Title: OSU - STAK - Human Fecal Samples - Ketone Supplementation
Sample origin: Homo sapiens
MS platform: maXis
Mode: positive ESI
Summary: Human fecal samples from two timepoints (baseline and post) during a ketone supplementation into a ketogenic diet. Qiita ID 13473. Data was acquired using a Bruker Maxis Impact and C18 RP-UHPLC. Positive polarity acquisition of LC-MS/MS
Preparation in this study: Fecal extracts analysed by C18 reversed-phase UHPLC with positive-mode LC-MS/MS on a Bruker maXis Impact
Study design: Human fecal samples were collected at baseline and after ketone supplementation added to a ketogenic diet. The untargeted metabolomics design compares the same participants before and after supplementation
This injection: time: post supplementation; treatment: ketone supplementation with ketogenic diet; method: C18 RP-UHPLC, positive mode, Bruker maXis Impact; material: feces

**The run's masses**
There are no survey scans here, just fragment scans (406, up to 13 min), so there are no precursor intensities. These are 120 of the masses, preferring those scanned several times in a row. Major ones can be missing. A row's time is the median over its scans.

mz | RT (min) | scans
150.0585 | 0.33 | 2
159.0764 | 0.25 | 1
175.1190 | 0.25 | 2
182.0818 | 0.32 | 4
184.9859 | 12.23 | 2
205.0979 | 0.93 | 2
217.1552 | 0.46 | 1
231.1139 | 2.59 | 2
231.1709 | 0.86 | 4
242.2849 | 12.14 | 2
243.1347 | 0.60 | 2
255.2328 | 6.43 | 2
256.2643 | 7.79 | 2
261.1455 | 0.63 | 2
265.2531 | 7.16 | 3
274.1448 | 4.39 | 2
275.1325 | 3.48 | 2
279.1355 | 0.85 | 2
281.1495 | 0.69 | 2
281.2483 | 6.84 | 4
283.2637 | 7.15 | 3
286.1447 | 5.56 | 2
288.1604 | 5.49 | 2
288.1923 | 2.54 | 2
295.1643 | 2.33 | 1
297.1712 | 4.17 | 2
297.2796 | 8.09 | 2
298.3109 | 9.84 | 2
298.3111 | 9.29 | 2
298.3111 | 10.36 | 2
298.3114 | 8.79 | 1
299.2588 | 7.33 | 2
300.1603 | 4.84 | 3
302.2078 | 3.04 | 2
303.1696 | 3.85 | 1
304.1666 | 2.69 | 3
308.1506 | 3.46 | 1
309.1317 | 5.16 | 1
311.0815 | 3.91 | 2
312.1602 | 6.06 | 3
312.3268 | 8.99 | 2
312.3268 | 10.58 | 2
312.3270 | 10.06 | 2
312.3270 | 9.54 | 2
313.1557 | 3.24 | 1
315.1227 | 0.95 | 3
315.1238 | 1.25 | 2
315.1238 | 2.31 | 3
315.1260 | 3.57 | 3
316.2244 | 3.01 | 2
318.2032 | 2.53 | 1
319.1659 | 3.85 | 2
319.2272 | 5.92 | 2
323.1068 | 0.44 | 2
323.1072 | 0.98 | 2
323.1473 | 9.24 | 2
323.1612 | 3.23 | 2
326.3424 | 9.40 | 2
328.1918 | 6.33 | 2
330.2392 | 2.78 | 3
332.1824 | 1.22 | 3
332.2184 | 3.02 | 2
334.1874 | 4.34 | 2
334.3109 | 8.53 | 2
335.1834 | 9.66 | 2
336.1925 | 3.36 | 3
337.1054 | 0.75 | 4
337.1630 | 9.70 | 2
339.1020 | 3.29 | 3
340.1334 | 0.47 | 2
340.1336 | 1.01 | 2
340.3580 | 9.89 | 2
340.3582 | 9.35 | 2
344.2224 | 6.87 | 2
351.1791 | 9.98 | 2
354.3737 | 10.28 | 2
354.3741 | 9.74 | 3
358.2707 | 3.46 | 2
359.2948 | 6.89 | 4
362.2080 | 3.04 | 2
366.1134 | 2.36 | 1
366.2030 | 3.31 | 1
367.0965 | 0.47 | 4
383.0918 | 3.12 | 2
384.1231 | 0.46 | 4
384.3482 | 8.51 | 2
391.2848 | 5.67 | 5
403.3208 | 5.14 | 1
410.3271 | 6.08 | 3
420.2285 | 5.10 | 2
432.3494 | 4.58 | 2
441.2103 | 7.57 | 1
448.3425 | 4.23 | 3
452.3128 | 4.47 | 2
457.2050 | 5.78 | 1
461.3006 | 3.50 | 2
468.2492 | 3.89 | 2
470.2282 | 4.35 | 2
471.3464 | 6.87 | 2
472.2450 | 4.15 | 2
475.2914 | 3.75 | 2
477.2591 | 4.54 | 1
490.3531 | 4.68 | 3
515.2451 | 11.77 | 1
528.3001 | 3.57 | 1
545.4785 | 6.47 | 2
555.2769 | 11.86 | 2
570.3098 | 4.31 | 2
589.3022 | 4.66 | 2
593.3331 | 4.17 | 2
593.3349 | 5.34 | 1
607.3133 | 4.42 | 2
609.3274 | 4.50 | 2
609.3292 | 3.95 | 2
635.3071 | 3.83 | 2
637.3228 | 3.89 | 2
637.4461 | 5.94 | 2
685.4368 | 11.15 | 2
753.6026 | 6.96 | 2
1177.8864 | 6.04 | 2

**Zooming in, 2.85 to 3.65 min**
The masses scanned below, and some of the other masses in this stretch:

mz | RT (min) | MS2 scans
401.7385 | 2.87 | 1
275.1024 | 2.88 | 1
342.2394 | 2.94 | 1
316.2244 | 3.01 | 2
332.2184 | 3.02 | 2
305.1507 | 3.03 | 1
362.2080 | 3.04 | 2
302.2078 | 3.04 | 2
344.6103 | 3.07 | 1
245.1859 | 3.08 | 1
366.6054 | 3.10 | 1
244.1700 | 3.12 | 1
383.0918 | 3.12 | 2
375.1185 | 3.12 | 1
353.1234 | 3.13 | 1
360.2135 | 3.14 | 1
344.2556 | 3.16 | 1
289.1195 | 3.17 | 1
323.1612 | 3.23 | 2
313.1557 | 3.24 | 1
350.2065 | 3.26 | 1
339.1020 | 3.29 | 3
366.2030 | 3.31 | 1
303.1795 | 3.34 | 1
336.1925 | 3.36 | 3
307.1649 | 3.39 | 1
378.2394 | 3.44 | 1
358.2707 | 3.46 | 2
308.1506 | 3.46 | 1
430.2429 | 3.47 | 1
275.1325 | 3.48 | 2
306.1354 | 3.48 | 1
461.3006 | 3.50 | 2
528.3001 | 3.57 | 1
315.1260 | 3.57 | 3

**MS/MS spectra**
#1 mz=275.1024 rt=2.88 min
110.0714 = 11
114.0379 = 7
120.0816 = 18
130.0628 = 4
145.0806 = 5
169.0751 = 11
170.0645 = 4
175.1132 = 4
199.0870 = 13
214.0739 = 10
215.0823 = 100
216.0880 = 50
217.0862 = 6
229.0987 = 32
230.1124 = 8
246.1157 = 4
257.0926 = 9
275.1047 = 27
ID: C14H15N2O4+; most likely C14H14N2O4 as [M+H]+. No structure assigned.
Peak formulas, by exact mass:
- 120.0816: C8H10N+
- 169.0751: C11H9N2+
- 199.0870: C12H11N2O+
- 215.0823: C12H11N2O2+
- 257.0926: C14H13N2O3+
- 275.1047: precursor

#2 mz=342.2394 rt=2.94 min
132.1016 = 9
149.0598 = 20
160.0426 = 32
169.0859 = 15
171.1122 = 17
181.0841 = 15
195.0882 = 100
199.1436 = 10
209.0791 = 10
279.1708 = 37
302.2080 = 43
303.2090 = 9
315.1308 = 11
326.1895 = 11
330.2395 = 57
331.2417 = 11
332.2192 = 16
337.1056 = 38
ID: Tentatively Ile-Ile-Pro, CCC(C)C(N)C(=O)NC(C(=O)N1CCCC1C(=O)O)C(C)CC or a related isomer (C17H31N3O4, [M+H]+). A better scan would help confirm this.
Peak formulas, by exact mass:
- 132.1016: C6H14NO2+
- 149.0598: C9H9O2+
- 169.0859: C9H13O3+
- 171.1122: C8H15N2O2+
- 181.0841: C8H11N3O2+•
- 195.0882: C10H13NO3+•
- 199.1436: C10H19N2O2+
- 279.1708: C15H23N2O3+
- 302.2080: C14H28N3O4+
Structure candidates for C17H31N3O4 [M+H]+, most likely first:
- Ile-Ile-Pro, CCC(C)C(N)C(=O)NC(C(=O)N1CCCC1C(=O)O)C(C)CC: 0.20
- Ile-Leu-Pro, CCC(C)C(N)C(=O)NC(CC(C)C)C(=O)N1CCCC1C(=O)O: 0.06
- Leu-Ile-Pro, CCC(C)C(NC(=O)C(N)CC(C)C)C(=O)N1CCCC1C(=O)O: 0.04
- Leu-Leu-Pro, CC(C)CC(N)C(=O)NC(CC(C)C)C(=O)N1CCCC1C(=O)O: 0.04
- other: 0.66

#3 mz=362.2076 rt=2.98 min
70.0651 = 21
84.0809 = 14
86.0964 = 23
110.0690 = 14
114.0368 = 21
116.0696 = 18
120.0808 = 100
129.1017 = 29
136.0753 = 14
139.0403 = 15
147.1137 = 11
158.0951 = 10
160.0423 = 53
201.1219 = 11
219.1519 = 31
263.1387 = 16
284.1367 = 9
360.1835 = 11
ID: Best ion formula, uncertain: C19H28N3O4+.
Peak formulas, by exact mass:
- 70.0651: C4H8N+
- 84.0809: C5H10N+
- 86.0964: C5H12N+
- 116.0696: C5H10NO2+
- 120.0808: C8H10N+
- 129.1017: C6H13N2O+
- 136.0753: C8H10NO+
- 147.1137: C6H15N2O2+
- 263.1387: C14H19N2O3+
Structure candidates for C19H27N3O4 [M+H]+, most likely first:
- Phe-Val-Pro, CC(C)C(NC(=O)C(N)Cc1ccccc1)C(=O)N1CCCC1C(=O)O: 0.07
- Val-Phe-Pro, CC(C)C(N)C(=O)NC(Cc1ccccc1)C(=O)N1CCCC1C(=O)O: 0.07
- other: 0.86

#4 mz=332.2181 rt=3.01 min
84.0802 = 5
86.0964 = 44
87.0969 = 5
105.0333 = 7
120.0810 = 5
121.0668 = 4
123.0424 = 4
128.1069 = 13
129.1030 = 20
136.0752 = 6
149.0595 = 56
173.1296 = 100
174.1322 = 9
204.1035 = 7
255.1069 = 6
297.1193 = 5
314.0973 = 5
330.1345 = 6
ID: C15H30N3O5+; most likely C15H29N3O5 as [M+H]+. No structure assigned.
Peak formulas, by exact mass:
- 84.0802: C5H10N+
- 86.0964: C5H12N+
- 105.0333: C7H5O+
- 120.0810: C8H10N+
- 128.1069: C7H14NO+
- 129.1030: C6H13N2O+
- 136.0752: C8H10NO+
- 149.0595: C9H9O2+
Structure candidates for C15H29N3O5 [M+H]+, most likely first:
- Ser-Leu-Leu, CC(C)CC(NC(=O)C(CC(C)C)NC(=O)C(N)CO)C(=O)O: 0.15
- Ser-Ile-Leu, CCC(C)C(NC(=O)C(N)CO)C(=O)NC(CC(C)C)C(=O)O: 0.05
- Ser-Leu-Ile, CCC(C)C(NC(=O)C(CC(C)C)NC(=O)C(N)CO)C(=O)O: 0.04
- Ser-Ile-Ile, CCC(C)C(NC(=O)C(NC(=O)C(N)CO)C(C)CC)C(=O)O: 0.04
- other: 0.72

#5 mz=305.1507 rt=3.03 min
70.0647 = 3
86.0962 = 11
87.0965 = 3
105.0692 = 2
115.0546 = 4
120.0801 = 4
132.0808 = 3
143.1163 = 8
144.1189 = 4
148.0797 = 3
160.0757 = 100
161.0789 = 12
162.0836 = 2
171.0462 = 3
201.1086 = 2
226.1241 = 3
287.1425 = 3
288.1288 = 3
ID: C16H21N2O4+; most likely C16H20N2O4 as [M+H]+. No structure assigned. A better scan would help confirm this.
Peak formulas, by exact mass:
- 86.0962: C5H12N+
- 120.0801: C8H10N+
- 160.0757: C10H10NO+

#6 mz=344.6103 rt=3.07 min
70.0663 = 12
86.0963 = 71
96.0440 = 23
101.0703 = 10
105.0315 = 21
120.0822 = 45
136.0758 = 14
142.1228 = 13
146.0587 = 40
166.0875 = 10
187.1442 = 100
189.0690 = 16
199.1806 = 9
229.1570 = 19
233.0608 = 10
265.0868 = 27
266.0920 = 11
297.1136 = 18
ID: By mass alone: 142.1228 C8H16NO+, 101.0703 C4H9N2O+, 86.0963 C5H12N+. Formula: undetermined. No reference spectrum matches.

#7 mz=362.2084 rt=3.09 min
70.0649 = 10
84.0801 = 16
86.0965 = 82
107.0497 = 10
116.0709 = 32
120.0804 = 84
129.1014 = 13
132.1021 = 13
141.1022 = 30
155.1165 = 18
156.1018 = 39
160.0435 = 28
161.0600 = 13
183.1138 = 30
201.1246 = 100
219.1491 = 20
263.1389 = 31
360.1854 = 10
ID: C19H28N3O4+; most likely C19H27N3O4 as [M+H]+. No structure assigned.
Peak formulas, by exact mass:
- 70.0649: C4H8N+
- 84.0801: C5H10N+
- 86.0965: C5H12N+
- 107.0497: C7H7O+
- 116.0709: C5H10NO2+
- 120.0804: C8H10N+
- 129.1014: C6H13N2O+
- 132.1021: C6H14NO2+
- 141.1022: C7H13N2O+
- 156.1018: C8H14NO2+
- 161.0600: C10H9O2+
- 183.1138: C9H15N2O2+
- 219.1491: C13H19N2O+
- 263.1389: C14H19N2O3+
Structure candidates for C19H27N3O4 [M+H]+, most likely first:
- Val-Phe-Pro, CC(C)C(N)C(=O)NC(Cc1ccccc1)C(=O)N1CCCC1C(=O)O: 0.45
- other: 0.55

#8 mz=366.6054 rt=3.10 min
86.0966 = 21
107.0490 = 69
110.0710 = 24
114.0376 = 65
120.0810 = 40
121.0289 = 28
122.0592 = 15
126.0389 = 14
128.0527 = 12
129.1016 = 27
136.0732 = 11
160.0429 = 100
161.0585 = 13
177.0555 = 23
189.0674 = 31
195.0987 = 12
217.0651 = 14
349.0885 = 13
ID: By mass alone: 120.0810 C8H10N+, 110.0710 C5H8N3+, 86.0966 C5H12N+. Formula: undetermined. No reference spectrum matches.

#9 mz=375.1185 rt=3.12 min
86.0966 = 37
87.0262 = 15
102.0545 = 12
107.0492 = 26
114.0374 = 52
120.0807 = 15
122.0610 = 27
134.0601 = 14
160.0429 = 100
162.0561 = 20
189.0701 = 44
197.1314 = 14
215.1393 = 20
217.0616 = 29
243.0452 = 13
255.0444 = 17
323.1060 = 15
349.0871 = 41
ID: By mass alone: 122.0610 C7H8NO+, 120.0807 C8H10N+, 107.0492 C7H7O+, 102.0545 C4H8NO2+, 86.0966 C5H12N+. Formula: undetermined. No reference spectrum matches.

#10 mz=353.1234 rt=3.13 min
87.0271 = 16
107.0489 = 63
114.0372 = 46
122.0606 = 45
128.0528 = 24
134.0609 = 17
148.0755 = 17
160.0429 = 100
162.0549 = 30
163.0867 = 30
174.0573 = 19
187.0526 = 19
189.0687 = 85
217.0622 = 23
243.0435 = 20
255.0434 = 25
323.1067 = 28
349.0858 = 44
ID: By mass alone: 122.0606 C7H8NO+. Formula: undetermined. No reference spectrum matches.

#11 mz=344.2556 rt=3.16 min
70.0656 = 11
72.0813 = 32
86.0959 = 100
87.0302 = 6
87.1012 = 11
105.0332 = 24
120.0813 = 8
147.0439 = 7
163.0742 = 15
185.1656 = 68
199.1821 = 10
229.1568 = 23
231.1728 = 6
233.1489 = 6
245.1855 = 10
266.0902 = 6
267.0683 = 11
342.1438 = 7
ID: Best ion formula, uncertain: C17H34N3O4+.
Peak formulas, by exact mass:
- 70.0656: C4H8N+
- 72.0813: C4H10N+
- 86.0959: C5H12N+
- 105.0332: C7H5O+
- 120.0813: C8H10N+
- 147.0439: C9H7O2+
- 163.0742: C8H9N3O+•
- 185.1656: C10H21N2O+
- 229.1568: C14H19N3+•
- 233.1489: C10H21N2O4+
- 245.1855: C12H25N2O3+
Structure candidates for C17H33N3O4 [M+H]+, most likely first:
- Leu-Val-Ile, CCC(C)C(NC(=O)C(NC(=O)C(N)CC(C)C)C(C)C)C(=O)O: 0.10
- Leu-Val-Leu, CC(C)CC(N)C(=O)NC(C(=O)NC(CC(C)C)C(=O)O)C(C)C: 0.05
- Ile-Val-Leu, CCC(C)C(N)C(=O)NC(C(=O)NC(CC(C)C)C(=O)O)C(C)C: 0.05
- Val-Ile-Leu, CCC(C)C(NC(=O)C(N)C(C)C)C(=O)NC(CC(C)C)C(=O)O: 0.05
- other: 0.75

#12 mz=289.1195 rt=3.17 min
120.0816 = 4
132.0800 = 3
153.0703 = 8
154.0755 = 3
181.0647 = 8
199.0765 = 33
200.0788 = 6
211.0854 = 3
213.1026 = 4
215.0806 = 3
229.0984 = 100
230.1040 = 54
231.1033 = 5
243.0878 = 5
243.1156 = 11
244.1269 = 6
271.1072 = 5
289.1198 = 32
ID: C15H17N2O4+; most likely C15H16N2O4 as [M+H]+. No structure assigned.
Peak formulas, by exact mass:
- 120.0816: C8H10N+
- 153.0703: C12H9+
- 181.0647: C13H9O+
- 213.1026: C13H13N2O+
- 229.0984: C13H13N2O2+
- 230.1040: C13H14N2O2+•
- 271.1072: C15H15N2O3+
- 289.1198: precursor

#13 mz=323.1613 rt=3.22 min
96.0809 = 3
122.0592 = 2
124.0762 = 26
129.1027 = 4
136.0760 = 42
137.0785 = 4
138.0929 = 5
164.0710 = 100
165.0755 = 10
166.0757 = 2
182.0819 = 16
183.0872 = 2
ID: Best ion formula, uncertain: C16H23N2O5+.
Peak formulas, by exact mass:
- 124.0762: C7H10NO+
- 129.1027: C6H13N2O+
- 136.0760: C8H10NO+
- 164.0710: C9H10NO2+
- 182.0819: C9H12NO3+

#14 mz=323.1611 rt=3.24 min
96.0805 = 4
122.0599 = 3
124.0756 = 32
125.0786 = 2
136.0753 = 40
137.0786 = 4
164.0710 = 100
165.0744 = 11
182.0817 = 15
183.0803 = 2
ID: Best ion formula, uncertain: C16H23N2O5+.
Peak formulas, by exact mass:
- 96.0805: C6H10N+
- 124.0756: C7H10NO+
- 136.0753: C8H10NO+
- 164.0710: C9H10NO2+
- 182.0817: C9H12NO3+

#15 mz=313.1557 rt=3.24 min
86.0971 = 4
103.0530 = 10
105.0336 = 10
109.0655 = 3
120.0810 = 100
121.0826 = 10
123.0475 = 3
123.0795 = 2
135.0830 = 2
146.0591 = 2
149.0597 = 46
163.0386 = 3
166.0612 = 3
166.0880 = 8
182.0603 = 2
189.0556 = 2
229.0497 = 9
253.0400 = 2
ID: Tentatively Phe-Phe, NC(Cc1ccccc1)C(=O)NC(Cc1ccccc1)C(=O)O or a related isomer (C18H20N2O3, [M+H]+).
Peak formulas, by exact mass:
- 86.0971: C5H12N+
- 105.0336: C7H5O+
- 120.0810: C8H10N+
- 149.0597: C9H9O2+

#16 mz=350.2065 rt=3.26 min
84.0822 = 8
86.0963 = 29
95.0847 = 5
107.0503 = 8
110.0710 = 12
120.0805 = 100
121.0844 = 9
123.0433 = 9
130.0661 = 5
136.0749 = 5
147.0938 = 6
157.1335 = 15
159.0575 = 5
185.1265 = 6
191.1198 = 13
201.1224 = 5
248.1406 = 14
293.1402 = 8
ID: Best ion formula, uncertain: C18H28N3O4+.
Peak formulas, by exact mass:
- 86.0963: C5H12N+
- 95.0847: C7H11+
- 110.0710: C5H8N3+
- 120.0805: C8H10N+
- 123.0433: C7H7O2+
- 136.0749: C8H10NO+
- 157.1335: C8H17N2O+
- 201.1224: C9H17N2O3+
Structure candidates for C18H27N3O4 [M+H]+, most likely first:
- Leu-Ala-Phe, CC(C)CC(N)C(=O)NC(C)C(=O)NC(Cc1ccccc1)C(=O)O: 0.15
- Ala-Leu-Phe, CC(C)CC(NC(=O)C(C)N)C(=O)NC(Cc1ccccc1)C(=O)O: 0.10
- Ala-Phe-Leu, CC(C)CC(NC(=O)C(Cc1ccccc1)NC(=O)C(C)N)C(=O)O: 0.09
- Ile-Ala-Phe, CCC(C)C(N)C(=O)NC(C)C(=O)NC(Cc1ccccc1)C(=O)O: 0.05
- Phe-Leu-Ala, CC(C)CC(NC(=O)C(N)Cc1ccccc1)C(=O)NC(C)C(=O)O: 0.04
- other: 0.57

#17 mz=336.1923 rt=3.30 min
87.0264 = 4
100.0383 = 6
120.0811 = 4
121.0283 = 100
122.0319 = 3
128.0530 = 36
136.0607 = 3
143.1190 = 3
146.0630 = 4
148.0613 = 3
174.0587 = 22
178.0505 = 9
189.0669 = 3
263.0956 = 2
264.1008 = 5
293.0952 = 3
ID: Best ion formula, uncertain: C17H26N3O4+.
Peak formulas, by exact mass:
- 120.0811: C8H10N+
- 121.0283: C7H5O2+
- 178.0505: C9H8NO3+

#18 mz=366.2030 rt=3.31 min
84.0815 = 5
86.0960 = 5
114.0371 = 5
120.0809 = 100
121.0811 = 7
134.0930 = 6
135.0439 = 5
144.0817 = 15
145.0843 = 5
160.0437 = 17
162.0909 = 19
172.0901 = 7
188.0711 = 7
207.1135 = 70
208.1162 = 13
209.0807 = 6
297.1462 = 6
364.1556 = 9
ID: C18H28N3O5+; most likely C18H27N3O5 as [M+H]+. No structure assigned.
Peak formulas, by exact mass:
- 84.0815: C5H10N+
- 86.0960: C5H12N+
- 120.0809: C8H10N+
- 134.0930: C4H12N3O2+
- 135.0439: C8H7O2+
- 162.0909: C10H12NO+
- 188.0711: C11H10NO2+
- 207.1135: C11H15N2O2+
- 209.0807: C11H13O4+
Structure candidates for C18H27N3O5 [M+H]+, most likely first:
- Ser-Phe-Leu, CC(C)CC(NC(=O)C(Cc1ccccc1)NC(=O)C(N)CO)C(=O)O: 0.23
- Ser-Phe-Ile, CCC(C)C(NC(=O)C(Cc1ccccc1)NC(=O)C(N)CO)C(=O)O: 0.15
- other: 0.62

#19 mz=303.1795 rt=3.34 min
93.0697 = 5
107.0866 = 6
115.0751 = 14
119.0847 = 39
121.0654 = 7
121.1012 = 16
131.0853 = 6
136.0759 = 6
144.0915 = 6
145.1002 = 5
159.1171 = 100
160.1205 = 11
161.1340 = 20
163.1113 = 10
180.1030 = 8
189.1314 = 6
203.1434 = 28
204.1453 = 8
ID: Best ion formula, uncertain: C15H27O6+.
Peak formulas, by exact mass:
- 93.0697: C7H9+
- 115.0751: C6H11O2+
- 119.0847: C9H11+
- 121.0654: C8H9O+
- 121.1012: C9H13+
- 131.0853: C10H11+
- 145.1002: C11H13+
- 159.1171: C12H15+
- 163.1113: C11H15O+
- 203.1434: C14H19O+

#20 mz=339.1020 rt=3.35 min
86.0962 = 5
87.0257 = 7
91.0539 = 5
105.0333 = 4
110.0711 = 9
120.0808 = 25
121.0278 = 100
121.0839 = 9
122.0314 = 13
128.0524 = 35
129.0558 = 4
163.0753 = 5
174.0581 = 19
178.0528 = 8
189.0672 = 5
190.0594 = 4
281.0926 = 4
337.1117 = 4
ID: C15H19N2O5S+; most likely C15H18N2O5S as [M+H]+. No structure assigned. A better scan would help confirm this.
Peak formulas, by exact mass:
- 86.0962: C5H12N+
- 87.0257: C4H7S+
- 91.0539: C7H7+
- 105.0333: C7H5O+
- 120.0808: C8H10N+
- 121.0278: C7H5O2+
- 128.0524: C6H10NS+
- 163.0753: C10H11O2+
- 174.0581: C7H12NO2S+
- 178.0528: C6H12NO3S+
Structure candidates for C15H18N2O5S [M+H]+, most likely first:
- CC1(C)SC(CNC(=O)C(=O)c2ccc(O)cc2)NC1C(=O)O (in silico): 0.10
- CC1(C)SC(C(C=O)NC(=O)c2ccccc2O)NC1C(=O)O (in silico): 0.04
- other: 0.86

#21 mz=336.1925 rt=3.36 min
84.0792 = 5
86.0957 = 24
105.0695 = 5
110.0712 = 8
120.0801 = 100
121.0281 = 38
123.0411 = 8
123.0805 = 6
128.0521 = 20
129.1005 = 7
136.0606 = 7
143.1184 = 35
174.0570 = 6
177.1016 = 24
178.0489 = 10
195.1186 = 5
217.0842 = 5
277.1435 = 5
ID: Best ion formula, uncertain: C17H26N3O4+.
Peak formulas, by exact mass:
- 86.0957: C5H12N+
- 105.0695: C8H9+
- 110.0712: C5H8N3+
- 120.0801: C8H10N+
- 121.0281: C7H5O2+
- 123.0805: C8H11O+
- 136.0606: C4H10NO4+
- 143.1184: C7H15N2O+
- 177.1016: C10H13N2O+
- 178.0489: C9H8NO3+
- 277.1435: C16H21O4+
Structure candidates for C17H25N3O4 [M+H]+, most likely first:
- Gly-Leu-Phe, CC(C)CC(NC(=O)CN)C(=O)NC(Cc1ccccc1)C(=O)O: 0.29
- Leu-Gly-Phe, CC(C)CC(N)C(=O)NCC(=O)NC(Cc1ccccc1)C(=O)O: 0.08
- Gly-Phe-Leu, CC(C)CC(NC(=O)C(Cc1ccccc1)NC(=O)CN)C(=O)O: 0.03
- other: 0.60

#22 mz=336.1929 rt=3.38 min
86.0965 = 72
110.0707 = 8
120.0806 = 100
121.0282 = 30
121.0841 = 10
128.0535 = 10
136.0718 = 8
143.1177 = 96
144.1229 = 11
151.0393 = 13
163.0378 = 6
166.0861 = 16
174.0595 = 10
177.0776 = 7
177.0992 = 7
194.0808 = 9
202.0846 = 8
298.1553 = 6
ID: Tentatively Gly-Leu-Phe, CC(C)CC(NC(=O)CN)C(=O)NC(Cc1ccccc1)C(=O)O or a related isomer (C17H25N3O4, [M+H]+). A better scan would help confirm this.
Peak formulas, by exact mass:
- 86.0965: C5H12N+
- 110.0707: C5H8N3+
- 120.0806: C8H10N+
- 121.0282: C7H5O2+
- 136.0718: C3H10N3O3+
- 143.1177: C7H15N2O+
- 151.0393: C8H7O3+
- 166.0861: C9H12NO2+
- 194.0808: C10H12NO3+
Structure candidates for C17H25N3O4 [M+H]+, most likely first:
- Gly-Leu-Phe, CC(C)CC(NC(=O)CN)C(=O)NC(Cc1ccccc1)C(=O)O: 0.26
- Gly-Ile-Phe, CCC(C)C(NC(=O)CN)C(=O)NC(Cc1ccccc1)C(=O)O: 0.03
- other: 0.71

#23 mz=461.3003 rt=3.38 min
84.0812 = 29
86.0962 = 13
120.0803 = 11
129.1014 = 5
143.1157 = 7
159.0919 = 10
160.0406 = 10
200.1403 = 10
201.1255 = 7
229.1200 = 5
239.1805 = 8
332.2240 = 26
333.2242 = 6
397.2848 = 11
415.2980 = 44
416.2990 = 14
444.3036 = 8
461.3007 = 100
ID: Precursor loses CH2O2 + H2O to 397.2848. By mass alone: 159.0919 C10H11N2+, 120.0803 C8H10N+, 86.0962 C5H12N+, 84.0812 C5H10N+. Formula: undetermined. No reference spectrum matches.

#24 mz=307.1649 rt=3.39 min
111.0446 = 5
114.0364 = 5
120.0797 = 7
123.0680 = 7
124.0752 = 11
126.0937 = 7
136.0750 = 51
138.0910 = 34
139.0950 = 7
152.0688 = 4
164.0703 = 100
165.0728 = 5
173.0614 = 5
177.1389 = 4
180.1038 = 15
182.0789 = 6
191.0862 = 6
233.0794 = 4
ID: Best ion formula, uncertain: C16H23N2O4+. A better scan would help confirm this.
Peak formulas, by exact mass:
- 111.0446: C6H7O2+
- 124.0752: C7H10NO+
- 136.0750: C8H10NO+
- 138.0910: C8H12NO+
- 164.0703: C9H10NO2+
- 177.1389: C11H17N2+
- 191.0862: C15H11+
- 233.0794: C13H13O4+

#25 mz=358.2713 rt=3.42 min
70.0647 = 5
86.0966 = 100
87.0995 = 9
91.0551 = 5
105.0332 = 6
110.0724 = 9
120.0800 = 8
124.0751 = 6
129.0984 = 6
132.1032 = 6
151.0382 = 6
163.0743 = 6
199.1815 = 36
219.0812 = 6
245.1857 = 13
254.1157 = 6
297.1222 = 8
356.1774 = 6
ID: C18H36N3O4+; most likely C18H35N3O4 as [M+H]+. No structure assigned.
Peak formulas, by exact mass:
- 70.0647: C4H8N+
- 86.0966: C5H12N+
- 91.0551: C7H7+
- 105.0332: C7H5O+
- 120.0800: C8H10N+
- 124.0751: C7H10NO+
- 151.0382: C8H7O3+
- 199.1815: C11H23N2O+
- 245.1857: C12H25N2O3+
Structure candidates for C18H35N3O4 [M+H]+, most likely first:
- Leu-leu-leu, CC(C)CC(N)C(=O)NC(CC(C)C)C(=O)NC(CC(C)C)C(=O)O: 0.13
- Leu-Leu-Ile, CCC(C)C(NC(=O)C(CC(C)C)NC(=O)C(N)CC(C)C)C(=O)O: 0.04
- Ile-Ile-Ile, CCC(C)C(N)C(=O)NC(C(=O)NC(C(=O)O)C(C)CC)C(C)CC: 0.03
- other: 0.80

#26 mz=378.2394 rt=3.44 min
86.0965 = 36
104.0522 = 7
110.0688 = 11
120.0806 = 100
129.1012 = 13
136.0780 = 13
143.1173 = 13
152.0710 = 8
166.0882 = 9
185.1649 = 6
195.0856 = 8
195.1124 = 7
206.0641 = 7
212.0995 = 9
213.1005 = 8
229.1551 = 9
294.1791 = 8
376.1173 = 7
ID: C20H32N3O4+; most likely C20H31N3O4 as [M+H]+. No structure assigned.
Peak formulas, by exact mass:
- 86.0965: C5H12N+
- 120.0806: C8H10N+
- 143.1173: C7H15N2O+
- 152.0710: C8H10NO2+
- 185.1649: C10H21N2O+
- 195.1124: C10H15N2O2+
- 229.1551: C11H21N2O3+
Structure candidates for C20H31N3O4 [M+H]+, most likely first:
- Phe-Val-Ile, CCC(C)C(NC(=O)C(NC(=O)C(N)Cc1ccccc1)C(C)C)C(=O)O: 0.08
- Leu-Val-Phe, CC(C)CC(N)C(=O)NC(C(=O)NC(Cc1ccccc1)C(=O)O)C(C)C: 0.07
- Leu-Phe-Val, CC(C)CC(N)C(=O)NC(Cc1ccccc1)C(=O)NC(C(=O)O)C(C)C: 0.03
- other: 0.82

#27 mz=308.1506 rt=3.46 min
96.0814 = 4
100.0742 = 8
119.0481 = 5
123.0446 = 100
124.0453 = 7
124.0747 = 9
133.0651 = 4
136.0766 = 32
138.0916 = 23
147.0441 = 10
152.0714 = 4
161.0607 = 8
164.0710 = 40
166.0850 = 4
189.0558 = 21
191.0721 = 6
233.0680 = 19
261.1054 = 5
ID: Best ion formula, uncertain: C16H22NO5+.
Peak formulas, by exact mass:
- 119.0481: C8H7O+
- 123.0446: C7H7O2+
- 124.0747: C7H10NO+
- 133.0651: C9H9O+
- 136.0766: C8H10NO+
- 138.0916: C8H12NO+
- 147.0441: C9H7O2+
- 164.0710: C9H10NO2+
- 233.0680: C12H11NO4+•

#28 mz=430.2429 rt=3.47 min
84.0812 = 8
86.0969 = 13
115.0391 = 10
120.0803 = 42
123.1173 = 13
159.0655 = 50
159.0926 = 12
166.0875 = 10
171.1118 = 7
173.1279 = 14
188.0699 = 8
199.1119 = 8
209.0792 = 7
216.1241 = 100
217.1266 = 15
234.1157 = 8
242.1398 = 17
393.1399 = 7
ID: [M+H]+ of C21H35NO8; best candidate, uncertain: COC(=O)CCC(=O)OCCN1C(C)(C)CC(OC(=O)CCC(=O)OC)CC1(C)C. A better scan would help confirm this.
Peak formulas, by exact mass:
- 84.0812: C5H10N+
- 86.0969: C5H12N+
- 115.0391: C5H7O3+
- 120.0803: C8H10N+
- 123.1173: C9H15+
- 159.0655: C7H11O4+
- 188.0699: C11H10NO2+
- 199.1119: C14H15O+
- 216.1241: C10H18NO4+
- 242.1398: C12H20NO4+
Structure candidates for C21H35NO8 [M+H]+, most likely first:
- COC(=O)CCC(=O)OCCN1C(C)(C)CC(OC(=O)CCC(=O)OC)CC1(C)C: 0.69
- other: 0.31

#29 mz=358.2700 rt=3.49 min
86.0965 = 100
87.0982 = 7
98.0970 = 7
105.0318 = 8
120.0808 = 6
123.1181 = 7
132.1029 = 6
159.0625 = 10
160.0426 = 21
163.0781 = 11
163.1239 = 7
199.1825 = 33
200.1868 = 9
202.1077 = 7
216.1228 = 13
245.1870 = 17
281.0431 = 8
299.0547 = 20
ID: Best ion formula, uncertain: C18H36N3O4+.
Peak formulas, by exact mass:
- 86.0965: C5H12N+
- 98.0970: C6H12N+
- 120.0808: C8H10N+
- 163.1239: C10H15N2+
- 202.1077: C9H16NO4+
- 216.1228: C10H18NO4+
- 245.1870: C12H25N2O3+
Structure candidates for C18H35N3O4 [M+H]+, most likely first:
- Leu-leu-leu, CC(C)CC(N)C(=O)NC(CC(C)C)C(=O)NC(CC(C)C)C(=O)O: 0.34
- Ile-Ile-Ile, CCC(C)C(N)C(=O)NC(C(=O)NC(C(=O)O)C(C)CC)C(C)CC: 0.05
- other: 0.61

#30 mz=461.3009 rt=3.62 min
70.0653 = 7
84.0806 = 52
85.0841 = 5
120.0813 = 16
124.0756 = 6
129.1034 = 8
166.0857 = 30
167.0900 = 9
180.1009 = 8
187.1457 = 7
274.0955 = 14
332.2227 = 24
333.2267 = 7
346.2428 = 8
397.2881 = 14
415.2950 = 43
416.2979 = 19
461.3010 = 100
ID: Best ion formula, uncertain: C26H41N2O5+.
Peak formulas, by exact mass:
- 70.0653: C4H8N+
- 84.0806: C5H10N+
- 120.0813: C8H10N+
- 124.0756: C7H10NO+
- 166.0857: C9H12NO2+
- 180.1009: C10H14NO2+
- 274.0955: C14H14N2O4+•
- 332.2227: C20H30NO3+
- 415.2950: C25H39N2O3+
- 461.3010: precursor

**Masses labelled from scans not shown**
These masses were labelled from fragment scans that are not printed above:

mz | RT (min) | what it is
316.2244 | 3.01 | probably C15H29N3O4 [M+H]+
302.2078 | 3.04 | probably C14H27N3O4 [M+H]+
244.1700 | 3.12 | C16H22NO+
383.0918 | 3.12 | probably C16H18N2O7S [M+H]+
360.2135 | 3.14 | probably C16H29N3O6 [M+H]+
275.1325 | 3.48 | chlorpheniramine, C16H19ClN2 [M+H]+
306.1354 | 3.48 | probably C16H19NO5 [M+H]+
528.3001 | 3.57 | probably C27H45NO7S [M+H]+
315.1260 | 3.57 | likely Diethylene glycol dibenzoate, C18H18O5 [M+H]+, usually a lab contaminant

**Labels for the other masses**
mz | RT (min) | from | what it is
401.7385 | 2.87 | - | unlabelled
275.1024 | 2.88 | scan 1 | probably C14H14N2O4 [M+H]+
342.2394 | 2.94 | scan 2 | tentatively Ile-Ile-Pro or an isomer, C17H31N3O4 [M+H]+
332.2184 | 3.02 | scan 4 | probably C15H29N3O5 [M+H]+
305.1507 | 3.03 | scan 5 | probably C16H20N2O4 [M+H]+
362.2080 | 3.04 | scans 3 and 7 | probably C19H27N3O4 [M+H]+
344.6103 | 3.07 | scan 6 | unlabelled
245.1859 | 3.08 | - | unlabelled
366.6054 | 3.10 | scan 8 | unlabelled
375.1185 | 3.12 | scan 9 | unlabelled
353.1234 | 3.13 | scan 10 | unlabelled
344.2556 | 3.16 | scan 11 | tentatively C17H34N3O4+
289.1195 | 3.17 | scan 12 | probably C15H16N2O4 [M+H]+
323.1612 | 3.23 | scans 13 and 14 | tentatively C16H23N2O5+
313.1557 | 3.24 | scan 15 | tentatively Phe-Phe or an isomer, C18H20N2O3 [M+H]+
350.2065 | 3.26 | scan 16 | tentatively C18H28N3O4+
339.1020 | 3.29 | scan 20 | probably C15H18N2O5S [M+H]+
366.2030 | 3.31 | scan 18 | probably C18H27N3O5 [M+H]+
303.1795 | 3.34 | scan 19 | tentatively C15H27O6+
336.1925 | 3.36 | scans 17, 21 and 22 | tentatively Gly-Leu-Phe or an isomer, C17H25N3O4 [M+H]+
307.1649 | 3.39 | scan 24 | tentatively C16H23N2O4+
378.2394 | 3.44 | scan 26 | probably C20H31N3O4 [M+H]+
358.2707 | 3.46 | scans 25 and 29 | probably C18H35N3O4 [M+H]+
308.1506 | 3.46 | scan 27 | tentatively C16H22NO5+
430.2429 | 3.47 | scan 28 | tentatively COC(=O)CCC(=O)OCCN1C(C)(C)CC(OC(=O)CCC(=O)OC)CC1(C)C, C21H35NO8 [M+H]+, usually a lab contaminant
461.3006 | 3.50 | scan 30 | tentatively C26H41N2O5+